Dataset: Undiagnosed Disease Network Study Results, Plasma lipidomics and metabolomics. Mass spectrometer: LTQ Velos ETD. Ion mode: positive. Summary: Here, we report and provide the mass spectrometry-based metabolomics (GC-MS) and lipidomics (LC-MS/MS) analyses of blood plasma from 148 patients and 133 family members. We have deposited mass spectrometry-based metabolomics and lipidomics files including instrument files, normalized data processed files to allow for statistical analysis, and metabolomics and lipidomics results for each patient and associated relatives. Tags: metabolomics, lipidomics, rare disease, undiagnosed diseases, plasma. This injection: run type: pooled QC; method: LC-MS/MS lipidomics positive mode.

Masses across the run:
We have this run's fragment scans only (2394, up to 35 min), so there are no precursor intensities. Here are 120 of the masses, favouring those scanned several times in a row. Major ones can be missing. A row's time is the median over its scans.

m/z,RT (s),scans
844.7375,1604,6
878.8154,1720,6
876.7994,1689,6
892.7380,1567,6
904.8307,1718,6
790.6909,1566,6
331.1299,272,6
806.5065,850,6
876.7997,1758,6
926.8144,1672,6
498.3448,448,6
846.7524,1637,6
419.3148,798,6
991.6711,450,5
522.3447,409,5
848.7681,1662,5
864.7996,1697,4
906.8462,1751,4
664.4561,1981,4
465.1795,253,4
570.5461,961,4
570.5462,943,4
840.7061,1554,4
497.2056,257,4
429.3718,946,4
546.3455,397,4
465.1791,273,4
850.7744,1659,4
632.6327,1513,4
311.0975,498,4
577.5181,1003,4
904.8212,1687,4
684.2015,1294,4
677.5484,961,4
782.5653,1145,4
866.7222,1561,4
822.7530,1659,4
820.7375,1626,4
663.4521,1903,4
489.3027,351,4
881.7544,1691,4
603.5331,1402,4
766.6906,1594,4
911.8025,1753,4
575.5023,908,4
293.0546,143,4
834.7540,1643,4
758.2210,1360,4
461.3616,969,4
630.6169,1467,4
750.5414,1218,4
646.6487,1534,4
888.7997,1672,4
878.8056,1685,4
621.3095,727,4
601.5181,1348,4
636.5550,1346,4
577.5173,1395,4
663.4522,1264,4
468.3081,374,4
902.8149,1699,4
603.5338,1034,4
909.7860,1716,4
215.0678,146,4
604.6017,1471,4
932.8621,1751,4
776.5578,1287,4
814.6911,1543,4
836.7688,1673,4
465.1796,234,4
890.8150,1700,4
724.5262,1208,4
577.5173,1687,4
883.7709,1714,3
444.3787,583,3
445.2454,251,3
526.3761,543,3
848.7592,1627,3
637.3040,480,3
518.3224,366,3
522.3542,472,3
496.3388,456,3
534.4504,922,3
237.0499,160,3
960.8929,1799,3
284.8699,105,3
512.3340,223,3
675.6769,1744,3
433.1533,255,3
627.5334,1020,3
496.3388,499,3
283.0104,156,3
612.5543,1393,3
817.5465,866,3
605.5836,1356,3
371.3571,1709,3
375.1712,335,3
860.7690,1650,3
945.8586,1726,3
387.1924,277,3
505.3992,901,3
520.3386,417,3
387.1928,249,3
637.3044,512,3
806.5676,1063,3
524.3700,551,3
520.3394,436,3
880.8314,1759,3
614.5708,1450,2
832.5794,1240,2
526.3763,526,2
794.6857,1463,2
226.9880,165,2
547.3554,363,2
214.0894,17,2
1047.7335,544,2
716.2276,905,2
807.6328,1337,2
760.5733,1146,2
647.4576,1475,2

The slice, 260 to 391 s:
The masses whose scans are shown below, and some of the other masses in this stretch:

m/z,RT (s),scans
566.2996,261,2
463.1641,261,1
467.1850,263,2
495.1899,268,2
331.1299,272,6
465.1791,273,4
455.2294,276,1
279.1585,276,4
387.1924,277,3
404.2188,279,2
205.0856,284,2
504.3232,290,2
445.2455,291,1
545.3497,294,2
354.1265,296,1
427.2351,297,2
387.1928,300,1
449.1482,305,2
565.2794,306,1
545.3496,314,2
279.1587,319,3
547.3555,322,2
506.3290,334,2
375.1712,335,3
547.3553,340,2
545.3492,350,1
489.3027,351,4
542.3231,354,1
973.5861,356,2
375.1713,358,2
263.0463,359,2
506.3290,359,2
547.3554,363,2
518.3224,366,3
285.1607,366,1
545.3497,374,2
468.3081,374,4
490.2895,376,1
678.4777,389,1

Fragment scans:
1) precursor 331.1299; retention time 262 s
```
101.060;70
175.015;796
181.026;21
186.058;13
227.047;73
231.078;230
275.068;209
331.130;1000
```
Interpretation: Ion formula probably C15H24O6P+. (p = 0.50).
Peaks:
- m/z 101.060 C5H9O2+
- m/z 175.015 C6H8O4P+
- m/z 227.047 C10H12O4P+
- m/z 231.078 C10H16O4P+
- m/z 275.068 C11H16O6P+ (loss of C4H8)
- m/z 331.130 C15H24O6P+ precursor
Candidates for C15H23O6P [M+H]+, with the chance of each:
- CCCCOP(=O)(OCC1(CO)COC1)Oc1ccccc1 (in silico) 0.15
- something else 0.85

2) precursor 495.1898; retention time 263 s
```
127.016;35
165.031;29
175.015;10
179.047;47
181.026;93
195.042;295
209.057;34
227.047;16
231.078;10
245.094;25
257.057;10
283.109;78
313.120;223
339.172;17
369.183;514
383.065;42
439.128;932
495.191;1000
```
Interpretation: Mass differences fit C4H8 to 439.128. Ranked ion formulas (unconfirmed): C21H37O9P2+, score 0.87. Top candidate: [M+H]+ of C21H36O9P2. Under C21H37O9P2+: assigned product ions: 439.128 C17H29O9P2+, 383.065 C13H21O9P2+, 369.183 C19H30O5P+, 313.120 C15H22O5P+, 283.109 C14H20O4P+, 195.042 C6H12O5P+, 181.026 C5H10O5P+, 179.047 C6H12O4P+. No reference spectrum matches.

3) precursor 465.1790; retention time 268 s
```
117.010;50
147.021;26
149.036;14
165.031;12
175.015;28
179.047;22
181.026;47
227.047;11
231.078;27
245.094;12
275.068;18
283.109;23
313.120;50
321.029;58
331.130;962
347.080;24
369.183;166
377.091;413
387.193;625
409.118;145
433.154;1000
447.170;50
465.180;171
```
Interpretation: Mass differences fit CH4O to 433.154, C4H8 to 409.118. Ranked ion formulas (unconfirmed): C20H35O8P2+, score 0.81. Top candidate: [M+H]+ of C20H34O8P2. Under C20H35O8P2+: peaks explained: 447.170 C20H33O7P2+, 433.154 C19H31O7P2+, 409.118 C16H27O8P2+, 377.091 C15H23O7P2+, 369.183 C19H30O5P+, 321.029 C11H15O7P2+, 313.120 C15H22O5P+, 181.026 C5H10O5P+. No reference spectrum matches.

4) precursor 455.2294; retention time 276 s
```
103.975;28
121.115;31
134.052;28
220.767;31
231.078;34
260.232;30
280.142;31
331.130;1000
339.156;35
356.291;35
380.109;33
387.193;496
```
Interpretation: Likely formula C25H26N8O ([M+H]+, ion C25H27N8O+). This scan alone may not settle the call. (p = 0.76).
Peaks:
- m/z 331.130 C18H15N6O+
- m/z 387.193 C22H23N6O+ (loss of C3H4N2)

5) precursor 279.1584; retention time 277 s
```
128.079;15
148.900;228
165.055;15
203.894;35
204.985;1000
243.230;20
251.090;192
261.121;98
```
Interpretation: Ion formula probably C16H23O4+. Some main peaks are unassigned, so the spectrum may be mixed.

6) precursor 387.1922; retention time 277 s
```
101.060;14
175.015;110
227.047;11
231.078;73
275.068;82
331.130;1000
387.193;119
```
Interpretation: Ion formula probably C22H23N6O+. May be an in-source fragment. (p = 0.74).
Peaks:
- m/z 331.130 C18H15N6O+ (loss of C4H8)
- m/z 387.193 C22H23N6O+ precursor

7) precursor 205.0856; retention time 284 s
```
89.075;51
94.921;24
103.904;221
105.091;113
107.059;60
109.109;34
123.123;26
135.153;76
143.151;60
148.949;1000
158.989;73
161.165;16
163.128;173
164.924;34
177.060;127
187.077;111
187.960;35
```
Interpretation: Ion formula probably C12H13O3+. This scan alone may not settle the call. Some main peaks are unassigned, so the spectrum may be mixed.

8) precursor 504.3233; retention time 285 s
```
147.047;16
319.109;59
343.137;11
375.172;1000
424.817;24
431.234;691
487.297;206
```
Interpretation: Ion formula probably C29H47NO4P+. (p = 0.59).
Peaks:
- m/z 319.109 C17H20O4P+
- m/z 375.172 C21H28O4P+
- m/z 431.234 C25H36O4P+ (loss of C4H11N)
- m/z 487.297 C29H44O4P+ (loss of NH3)
Candidates for C29H43O4P [M+NH4]+, with the chance of each:
- CC(C)(C)c1cc2c(c(C(C)(C)C)c1)OP(=O)(O)Oc1c(cc(C(C)(C)C)cc1C(C)(C)C)C2 0.47
- something else 0.53

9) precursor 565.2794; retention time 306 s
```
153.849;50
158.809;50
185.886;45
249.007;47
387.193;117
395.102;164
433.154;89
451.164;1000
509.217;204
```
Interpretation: Mass differences fit C4H8 to 509.217. Ranked ion formulas (unconfirmed): C34H37N4O4+, score 0.09. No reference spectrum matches.

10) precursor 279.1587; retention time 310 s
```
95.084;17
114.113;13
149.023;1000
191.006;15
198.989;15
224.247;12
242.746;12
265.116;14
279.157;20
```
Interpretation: Likely formula C16H22O4 ([M+H]+, ion C16H23O4+). (p = 0.95). Class: Benzene and substituted derivatives.
Peaks:
- m/z 149.023 C8H5O3+
- m/z 279.157 C16H23O4+ precursor
Candidates for C16H22O4 [M+H]+, with the chance of each:
- Dibutyl phthalate, CCCCOC(=O)c1ccccc1C(=O)OCCCC 0.46
- Diisobutyl phthalate, CC(C)COC(=O)c1ccccc1C(=O)OCC(C)C 0.08
- Octyl hydrogen phthalate, CCCCCCCCOC(=O)c1ccccc1C(=O)O 0.06
- something else 0.40

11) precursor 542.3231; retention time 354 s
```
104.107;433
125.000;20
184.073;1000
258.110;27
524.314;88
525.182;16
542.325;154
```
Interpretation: LPC 20:5, C28H48NO7P, [M+H]+; lysophosphatidylcholine by its class-specific fragments.
Peaks:
- m/z 104.107 C5H14NO+
- m/z 184.073 C5H15NO4P+
- m/z 524.314 C28H47NO6P+ (loss of H2O)
- m/z 542.325 C28H49NO7P+ precursor

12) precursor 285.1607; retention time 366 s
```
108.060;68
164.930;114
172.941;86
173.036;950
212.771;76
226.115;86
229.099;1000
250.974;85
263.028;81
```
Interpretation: Mass differences fit C4H8 to 229.099. Ranked ion formulas (unconfirmed): C16H26ClO2+, score 0.17. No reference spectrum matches.

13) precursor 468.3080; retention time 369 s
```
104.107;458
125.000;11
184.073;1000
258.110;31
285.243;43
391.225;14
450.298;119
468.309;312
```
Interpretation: Level 3: LPC 14:0 | C22H46NO7P | [M+H]+.
Peaks:
- m/z 104.107 C5H14NO+
- m/z 184.073 C5H15NO4P+
- m/z 285.243 C17H33O3+
- m/z 450.298 C22H45NO6P+ (loss of H2O)
- m/z 468.309 C22H47NO7P+ precursor

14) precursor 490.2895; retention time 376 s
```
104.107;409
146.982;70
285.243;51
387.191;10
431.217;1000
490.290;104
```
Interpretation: Elutes with scan 13, and together they fit one molecule, C22H46NO7P, as [M+H]+ there and [M+Na]+ here. [M+Na]+ of LPC 14:0, C22H46NO7P; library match, given at the level the spectrum supports. Belongs to lysophosphatidylcholine.
Peaks:
- m/z 104.107 C5H14NO+
- m/z 146.982 C2H5NaO4P+
- m/z 285.243 C17H33O3+
- m/z 387.191 C17H33NaO6P+
- m/z 431.217 C19H37NaO7P+ (loss of C3H9N)
- m/z 490.290 C22H46NNaO7P+ precursor

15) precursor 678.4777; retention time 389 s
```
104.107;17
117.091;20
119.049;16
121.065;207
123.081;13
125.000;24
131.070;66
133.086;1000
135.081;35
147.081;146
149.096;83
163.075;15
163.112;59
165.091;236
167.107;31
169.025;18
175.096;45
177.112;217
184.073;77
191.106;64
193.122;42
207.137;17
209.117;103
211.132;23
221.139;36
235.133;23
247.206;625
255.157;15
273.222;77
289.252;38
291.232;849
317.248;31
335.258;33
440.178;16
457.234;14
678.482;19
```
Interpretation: Tentatively CCCCCCCCCc1ccc(OCCOCCOCCOCCOCCOCCOCCOCCOCCOCCO)cc1 or a related isomer (C35H64O11, [M+NH4]+). (p = 0.53). Class: Phenol ethers.
Peaks:
- m/z 121.065 C8H9O+
- m/z 131.070 C6H11O3+
- m/z 133.086 C6H13O3+
- m/z 147.081 C10H11O+
- m/z 149.096 C10H13O+
- m/z 163.112 C11H15O+
- m/z 165.091 C10H13O2+
- m/z 175.096 C8H15O4+
- m/z 177.112 C8H17O4+
- m/z 191.106 C12H15O2+
- m/z 193.122 C12H17O2+
- m/z 209.117 C12H17O3+
- m/z 247.206 C17H27O+
- m/z 273.222 C19H29O+
- m/z 291.232 C19H31O2+
- m/z 678.482 C35H68NO11+ precursor
Candidates for C35H64O11 [M+NH4]+, with the chance of each:
- CCCCCCCCCc1ccc(OCCOCCOCCOCCOCCOCCOCCOCCOCCOCCO)cc1 0.34
- CC(C)CC(C)CC(C)c1ccc(OCCOCCOCCOCCOCCOCCOCCOCCOCCOCCO)cc1 0.06
- CCC(C)CCC(CC)c1ccc(OCCOCCOCCOCCOCCOCCOCCOCCOCCOCCO)cc1 0.06
- CCCCCCC(C)(C)c1ccc(OCCOCCOCCOCCOCCOCCOCCOCCOCCOCCO)cc1 0.04
- CC(C)CCCCCCc1ccc(OCCOCCOCCOCCOCCOCCOCCOCCOCCOCCO)cc1 0.03
- something else 0.47

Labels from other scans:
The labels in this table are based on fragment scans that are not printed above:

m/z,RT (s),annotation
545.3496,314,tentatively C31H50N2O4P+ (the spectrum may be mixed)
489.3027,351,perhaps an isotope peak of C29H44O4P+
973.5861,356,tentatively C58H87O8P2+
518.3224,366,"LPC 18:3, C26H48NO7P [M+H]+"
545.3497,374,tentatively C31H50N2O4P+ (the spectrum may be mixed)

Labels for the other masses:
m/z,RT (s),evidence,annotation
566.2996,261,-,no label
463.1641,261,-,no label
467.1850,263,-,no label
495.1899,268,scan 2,no label
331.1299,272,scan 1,tentatively C15H24O6P+
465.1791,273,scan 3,no label
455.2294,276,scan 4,probably C25H26N8O [M+H]+
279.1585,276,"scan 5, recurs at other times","tentatively C16H23O4+ (the spectrum may be mixed) (perhaps background, or a peak's tail)"
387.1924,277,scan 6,tentatively C22H23N6O+
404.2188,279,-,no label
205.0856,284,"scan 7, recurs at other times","tentatively C12H13O3+ (the spectrum may be mixed) (perhaps background, or a peak's tail)"
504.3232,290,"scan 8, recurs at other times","tentatively C29H47NO4P+ (perhaps background, or a peak's tail)"
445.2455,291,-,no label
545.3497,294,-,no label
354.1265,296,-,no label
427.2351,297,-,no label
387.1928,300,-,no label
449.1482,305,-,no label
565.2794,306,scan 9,no label
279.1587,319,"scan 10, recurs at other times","probably C16H22O4 [M+H]+ (perhaps background, or a peak's tail)"
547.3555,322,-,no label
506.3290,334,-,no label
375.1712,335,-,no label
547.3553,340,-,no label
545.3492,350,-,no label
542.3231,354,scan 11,"LPC 20:5, C28H48NO7P [M+H]+"
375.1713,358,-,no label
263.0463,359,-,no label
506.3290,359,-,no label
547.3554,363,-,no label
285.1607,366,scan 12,no label
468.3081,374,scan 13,"LPC 14:0, C22H46NO7P [M+H]+"
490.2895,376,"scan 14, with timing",probably [M+Na]+ of the molecule that gives 468.3081 (LPC 14:0)
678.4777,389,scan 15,"tentatively CCCCCCCCCc1ccc(OCCOCCOCCOCCOCCOCCOCCOCCOCCOCCO)cc1 or an isomer, C35H64O11 [M+NH4]+, usually a lab contaminant"

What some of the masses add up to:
- At 374 s, 2 masses probably come from one molecule, LPC 14:0 (C22H46NO7P): 468.3081 [M+H]+ and 490.2895 [M+Na]+.